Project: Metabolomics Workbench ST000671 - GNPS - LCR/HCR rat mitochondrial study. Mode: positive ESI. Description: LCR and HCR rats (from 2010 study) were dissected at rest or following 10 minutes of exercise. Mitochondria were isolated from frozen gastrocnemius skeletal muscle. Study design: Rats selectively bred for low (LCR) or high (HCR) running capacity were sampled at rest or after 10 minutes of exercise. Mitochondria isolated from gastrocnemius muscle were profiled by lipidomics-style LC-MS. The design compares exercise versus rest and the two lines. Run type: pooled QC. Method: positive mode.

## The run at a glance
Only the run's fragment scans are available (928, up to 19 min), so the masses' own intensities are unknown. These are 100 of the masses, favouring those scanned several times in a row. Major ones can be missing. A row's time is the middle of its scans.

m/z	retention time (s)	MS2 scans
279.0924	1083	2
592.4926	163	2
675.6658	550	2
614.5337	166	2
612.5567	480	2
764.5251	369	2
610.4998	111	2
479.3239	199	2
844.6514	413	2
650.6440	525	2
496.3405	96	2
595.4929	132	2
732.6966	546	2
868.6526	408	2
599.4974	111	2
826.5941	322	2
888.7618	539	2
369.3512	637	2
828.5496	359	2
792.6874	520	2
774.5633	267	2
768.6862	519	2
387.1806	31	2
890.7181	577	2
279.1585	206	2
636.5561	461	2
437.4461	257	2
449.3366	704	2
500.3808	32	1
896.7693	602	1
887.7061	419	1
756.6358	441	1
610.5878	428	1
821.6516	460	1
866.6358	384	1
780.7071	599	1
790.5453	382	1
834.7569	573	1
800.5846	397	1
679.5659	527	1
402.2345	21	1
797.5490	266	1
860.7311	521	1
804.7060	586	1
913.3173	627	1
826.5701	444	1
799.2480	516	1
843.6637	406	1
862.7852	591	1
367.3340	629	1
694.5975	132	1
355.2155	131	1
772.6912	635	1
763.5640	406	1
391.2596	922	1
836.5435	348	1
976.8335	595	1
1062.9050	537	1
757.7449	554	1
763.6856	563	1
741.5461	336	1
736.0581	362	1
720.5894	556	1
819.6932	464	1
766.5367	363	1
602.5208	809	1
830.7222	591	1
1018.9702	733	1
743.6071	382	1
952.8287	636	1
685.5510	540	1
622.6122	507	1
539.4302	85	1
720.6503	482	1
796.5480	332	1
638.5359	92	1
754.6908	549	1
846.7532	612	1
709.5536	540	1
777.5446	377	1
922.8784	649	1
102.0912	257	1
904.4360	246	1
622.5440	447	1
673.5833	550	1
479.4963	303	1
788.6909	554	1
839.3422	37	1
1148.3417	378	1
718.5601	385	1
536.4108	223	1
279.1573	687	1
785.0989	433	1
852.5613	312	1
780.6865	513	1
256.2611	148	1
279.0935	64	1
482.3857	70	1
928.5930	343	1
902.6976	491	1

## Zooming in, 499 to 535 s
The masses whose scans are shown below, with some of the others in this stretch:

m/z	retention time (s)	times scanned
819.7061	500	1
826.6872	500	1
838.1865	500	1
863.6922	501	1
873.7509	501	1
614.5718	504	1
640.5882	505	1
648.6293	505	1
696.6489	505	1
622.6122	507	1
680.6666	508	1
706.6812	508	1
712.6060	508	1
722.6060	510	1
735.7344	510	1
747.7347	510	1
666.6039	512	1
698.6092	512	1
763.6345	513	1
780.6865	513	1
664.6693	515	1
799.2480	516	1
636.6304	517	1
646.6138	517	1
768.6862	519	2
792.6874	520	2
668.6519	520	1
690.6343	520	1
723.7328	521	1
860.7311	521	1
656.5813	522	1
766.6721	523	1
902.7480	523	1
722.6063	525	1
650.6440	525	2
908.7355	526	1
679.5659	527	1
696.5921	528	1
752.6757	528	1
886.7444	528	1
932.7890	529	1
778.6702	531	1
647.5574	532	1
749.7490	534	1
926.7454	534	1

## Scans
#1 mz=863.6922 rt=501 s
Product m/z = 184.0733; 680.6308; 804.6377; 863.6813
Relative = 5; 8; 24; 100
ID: A weak lead: SM 44:2;O2, C49H97N2O6P, [M+Na]+. This ion alone may not settle the call.

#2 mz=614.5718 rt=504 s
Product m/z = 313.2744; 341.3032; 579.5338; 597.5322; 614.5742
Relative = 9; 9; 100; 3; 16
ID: Ion formula probably C37H76NO5+.
Peaks: 614.5742: C37H76NO5+ precursor; 579.5338: C37H71O4+ (H2O + NH3 lost); 313.2744: C19H37O3+

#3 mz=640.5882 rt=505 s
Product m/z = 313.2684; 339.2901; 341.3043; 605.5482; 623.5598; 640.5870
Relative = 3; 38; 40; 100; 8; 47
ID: Fragments are those of a diacylglycerol. Mass fits DG 18:0_18:1, C39H74O5, as [M+NH4]+.
Peaks: 640.5870: C39H78NO5+ precursor; 623.5598: C39H75O5+ (NH3 lost); 605.5482: C39H73O4+ (H2O + NH3 lost); 341.3043: C21H41O3+; 339.2901: C21H39O3+

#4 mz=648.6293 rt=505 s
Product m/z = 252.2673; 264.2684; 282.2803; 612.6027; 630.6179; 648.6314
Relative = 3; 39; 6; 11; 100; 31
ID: ceramide; Cer 18:1;O2/24:1; C42H81NO3; [M+H]+.
Peaks: 648.6314: C42H82NO3+ precursor; 630.6179: C42H80NO2+ (H2O lost); 282.2803: C18H36NO+; 264.2684: C18H34N+

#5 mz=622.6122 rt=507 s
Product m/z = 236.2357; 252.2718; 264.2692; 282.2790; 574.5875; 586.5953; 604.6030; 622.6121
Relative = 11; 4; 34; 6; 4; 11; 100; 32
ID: Fragments are those of a ceramide. Mass fits Cer 40:1;O2, C40H79NO3, as [M+H]+. Sum composition; the individual chains are not resolved.
Peaks: 622.6121: C40H80NO3+ precursor; 604.6030: C40H78NO2+ (H2O lost); 586.5953: C40H76NO+ (2 H2O lost); 282.2790: C18H36NO+; 264.2692: C18H34N+

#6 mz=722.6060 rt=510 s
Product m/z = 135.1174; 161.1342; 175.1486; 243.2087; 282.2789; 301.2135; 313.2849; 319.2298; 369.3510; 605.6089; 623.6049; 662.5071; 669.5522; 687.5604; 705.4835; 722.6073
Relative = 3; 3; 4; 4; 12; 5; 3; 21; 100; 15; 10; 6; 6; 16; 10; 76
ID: The ion is C47H80NO4+. Class: Steroids and steroid derivatives.
Peaks: 722.6073: C47H80NO4+ precursor; 623.6049: C43H77NO+•; 369.3510: C27H45+; 319.2298: C23H29N+•; 282.2789: C18H36NO+; 175.1486: C13H19+

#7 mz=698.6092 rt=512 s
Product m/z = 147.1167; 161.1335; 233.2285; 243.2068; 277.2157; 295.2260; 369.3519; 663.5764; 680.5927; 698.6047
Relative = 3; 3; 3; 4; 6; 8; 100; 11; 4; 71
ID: C45H80NO4+; most likely C45H76O4 as [M+NH4]+. No structure assigned.
Peaks: 698.6047: C45H80NO4+ precursor; 369.3519: C27H45+; 295.2260: C18H31O3+; 277.2157: C18H29O2+

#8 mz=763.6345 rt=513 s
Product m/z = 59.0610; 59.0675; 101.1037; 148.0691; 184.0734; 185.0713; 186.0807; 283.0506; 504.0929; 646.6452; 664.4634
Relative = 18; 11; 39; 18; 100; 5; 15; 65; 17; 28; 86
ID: A weak lead: PC O-34:1, C42H84NO7P, [M+NH4]+.

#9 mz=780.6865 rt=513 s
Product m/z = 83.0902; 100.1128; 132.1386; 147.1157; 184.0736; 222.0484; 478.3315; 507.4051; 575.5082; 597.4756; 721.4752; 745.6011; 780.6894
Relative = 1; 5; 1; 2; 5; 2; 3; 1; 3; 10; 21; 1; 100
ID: By mass alone: 132.1386 C7H18NO+, 100.1128 C6H14N+. Formula: undetermined. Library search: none.

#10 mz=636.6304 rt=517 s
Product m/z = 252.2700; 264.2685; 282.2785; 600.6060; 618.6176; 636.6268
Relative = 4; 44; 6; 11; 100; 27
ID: Fragments are those of a ceramide. Mass fits Cer 18:1;O2/23:0, C41H81NO3, as [M+H]+. Double-bond positions are not determined.
Peaks: 636.6268: C41H82NO3+ precursor; 618.6176: C41H80NO2+ (H2O lost); 600.6060: C41H78NO+ (2 H2O lost); 282.2785: C18H36NO+; 264.2685: C18H34N+; 252.2700: C17H34N+

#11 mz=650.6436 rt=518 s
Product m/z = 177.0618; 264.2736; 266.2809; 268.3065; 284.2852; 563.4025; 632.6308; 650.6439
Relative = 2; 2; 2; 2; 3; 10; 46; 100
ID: Ion formula probably C42H84NO3+.

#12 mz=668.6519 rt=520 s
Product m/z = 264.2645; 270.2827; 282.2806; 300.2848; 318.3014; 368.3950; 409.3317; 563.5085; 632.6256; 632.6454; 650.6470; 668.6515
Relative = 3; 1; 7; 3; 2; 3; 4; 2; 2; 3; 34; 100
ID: A weak lead: Cer 42:0;O3, C42H85NO4, [M+H]+. This scan alone may not settle the call.
Peaks: 668.6515: C42H86NO4+ precursor; 650.6470: C42H84NO3+ (H2O lost); 318.3014: C18H40NO3+; 282.2806: C18H36NO+

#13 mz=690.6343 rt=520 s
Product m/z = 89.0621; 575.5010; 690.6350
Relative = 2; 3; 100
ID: Comes out with scan 12, and the two masses fit one molecule, C42H85NO4, as [M+H]+ there and [M+Na]+ here. A weak lead: Cer 42:0;O3, C42H85NO4, [M+Na]+. This ion alone may not settle the call.
Peaks: 690.6350: C42H85NNaO4+ precursor; 575.5010: C35H68NaO4+ (C7H17N lost)

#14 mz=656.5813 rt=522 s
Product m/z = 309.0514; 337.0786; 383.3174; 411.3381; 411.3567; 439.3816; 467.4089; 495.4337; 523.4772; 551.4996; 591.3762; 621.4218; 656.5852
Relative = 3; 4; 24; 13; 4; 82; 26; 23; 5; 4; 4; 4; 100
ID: Level 3: TG 36:0 | C39H74O6 | [M+NH4]+. Only the total of carbons and double bonds is known.
Peaks: 656.5852: C39H78NO6+ precursor; 467.4089: C29H55O4+ (C10H23NO2 lost); 439.3816: C27H51O4+; 383.3174: C23H43O4+

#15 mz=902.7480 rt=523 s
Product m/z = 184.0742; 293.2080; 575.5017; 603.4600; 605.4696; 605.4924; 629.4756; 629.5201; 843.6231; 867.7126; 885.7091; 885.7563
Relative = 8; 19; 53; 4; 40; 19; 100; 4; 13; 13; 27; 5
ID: The ion is C55H100NO8+. Class: Glycerolipids.
Peaks: 867.7126: C55H95O7+ (H2O + NH3 lost); 629.4756: C39H65O6+; 605.4696: C36H63NO6+•; 575.5017: C37H67O4+

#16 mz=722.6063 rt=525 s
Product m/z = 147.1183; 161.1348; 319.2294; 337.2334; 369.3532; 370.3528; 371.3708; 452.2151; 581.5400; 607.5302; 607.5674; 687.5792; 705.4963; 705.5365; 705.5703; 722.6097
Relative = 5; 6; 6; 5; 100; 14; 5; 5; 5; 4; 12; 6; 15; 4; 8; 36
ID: Likely the lipid CE 20:4;O2 (C47H76O4, [M+NH4]+). This scan alone may not settle the call.
Peaks: 722.6097: C47H80NO4+ precursor; 607.5674: C39H75O4+ (C8H5N lost); 369.3532: C27H45+

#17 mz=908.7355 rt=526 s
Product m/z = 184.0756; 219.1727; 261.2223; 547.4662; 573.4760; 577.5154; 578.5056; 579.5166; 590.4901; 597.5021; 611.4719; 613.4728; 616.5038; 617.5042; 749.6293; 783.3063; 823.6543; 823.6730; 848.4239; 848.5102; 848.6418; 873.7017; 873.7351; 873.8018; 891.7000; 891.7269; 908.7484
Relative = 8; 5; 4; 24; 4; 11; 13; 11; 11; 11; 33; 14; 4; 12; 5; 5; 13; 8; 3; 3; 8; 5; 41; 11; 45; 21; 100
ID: Ion formula probably C55H99NNaO7+. This ion alone may not settle the call.

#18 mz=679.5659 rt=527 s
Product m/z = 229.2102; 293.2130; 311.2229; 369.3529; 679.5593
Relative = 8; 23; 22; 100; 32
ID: The ion is C45H75O4+. Class: Steroids and steroid derivatives.
Peaks: 679.5593: C45H75O4+ precursor; 369.3529: C27H45+; 311.2229: C18H31O4+; 293.2130: C18H29O3+

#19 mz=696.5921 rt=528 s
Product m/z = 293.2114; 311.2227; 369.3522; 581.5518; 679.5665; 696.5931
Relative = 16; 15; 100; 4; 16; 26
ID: C45H78NO4+; most likely C45H74O4 as [M+NH4]+. No structure assigned. Class: Steroids and steroid derivatives.
Peaks: 696.5931: C45H78NO4+ precursor; 679.5665: C45H75O4+ (NH3 lost); 369.3522: C27H45+; 311.2227: C18H31O4+; 293.2114: C18H29O3+

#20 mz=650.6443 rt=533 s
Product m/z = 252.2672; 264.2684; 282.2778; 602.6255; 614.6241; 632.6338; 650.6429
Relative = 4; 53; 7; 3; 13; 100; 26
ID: ceramide; Cer 18:1;O2/24:0; C42H83NO3; [M+H]+. Double-bond positions are not determined.
Peaks: 650.6429: C42H84NO3+ precursor; 632.6338: C42H82NO2+ (H2O lost); 614.6241: C42H80NO+ (2 H2O lost); 264.2684: C18H34N+

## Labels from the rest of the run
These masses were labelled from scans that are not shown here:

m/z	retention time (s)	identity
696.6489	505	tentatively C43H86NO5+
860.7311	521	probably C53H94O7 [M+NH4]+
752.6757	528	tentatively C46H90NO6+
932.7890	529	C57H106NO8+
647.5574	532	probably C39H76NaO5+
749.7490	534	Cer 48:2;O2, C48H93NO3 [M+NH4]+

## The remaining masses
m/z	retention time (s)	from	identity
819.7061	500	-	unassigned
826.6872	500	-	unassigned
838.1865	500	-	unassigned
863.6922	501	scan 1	tentatively SM 44:2;O2, C49H97N2O6P [M+Na]+
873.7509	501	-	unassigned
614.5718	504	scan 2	tentatively C37H76NO5+
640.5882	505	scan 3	DG 18:0_18:1, C39H74O5 [M+NH4]+
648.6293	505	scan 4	Cer 18:1;O2/24:1, C42H81NO3 [M+H]+
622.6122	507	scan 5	Cer 40:1;O2, C40H79NO3 [M+H]+
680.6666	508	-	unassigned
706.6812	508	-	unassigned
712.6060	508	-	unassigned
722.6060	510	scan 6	C47H80NO4+
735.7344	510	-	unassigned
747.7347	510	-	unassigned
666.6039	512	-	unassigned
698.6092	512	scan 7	probably C45H76O4 [M+NH4]+
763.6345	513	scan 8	tentatively PC O-34:1, C42H84NO7P [M+NH4]+
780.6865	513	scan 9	unassigned
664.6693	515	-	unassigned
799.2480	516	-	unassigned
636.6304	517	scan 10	Cer 18:1;O2/23:0, C41H81NO3 [M+H]+
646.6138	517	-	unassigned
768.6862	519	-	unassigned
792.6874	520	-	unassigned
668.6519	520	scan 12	tentatively Cer 42:0;O3, C42H85NO4 [M+H]+
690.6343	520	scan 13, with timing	probably [M+Na]+ of the molecule that gives 668.6519 (tentatively Cer 42:0;O3)
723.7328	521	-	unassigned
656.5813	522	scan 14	TG 36:0, C39H74O6 [M+NH4]+
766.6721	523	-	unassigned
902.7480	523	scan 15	C55H100NO8+
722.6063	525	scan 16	likely CE 20:4;O2, C47H76O4 [M+NH4]+
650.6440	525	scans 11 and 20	Cer 18:1;O2/24:0, C42H83NO3 [M+H]+
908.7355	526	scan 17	tentatively C55H99NNaO7+
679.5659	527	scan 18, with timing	probably [M+H]+ of the molecule that gives 696.5921 (C45H74O4)
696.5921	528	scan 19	probably C45H74O4 [M+NH4]+
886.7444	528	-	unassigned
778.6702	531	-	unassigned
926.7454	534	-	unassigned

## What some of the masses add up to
- At 520 s, 2 masses probably come from one molecule, tentatively Cer 42:0;O3 (C42H85NO4): 668.6519 [M+H]+ and 690.6343 [M+Na]+.
- At 528 s, 2 masses probably come from one molecule, C45H74O4: 696.5921 [M+NH4]+ and 679.5659 [M+H]+.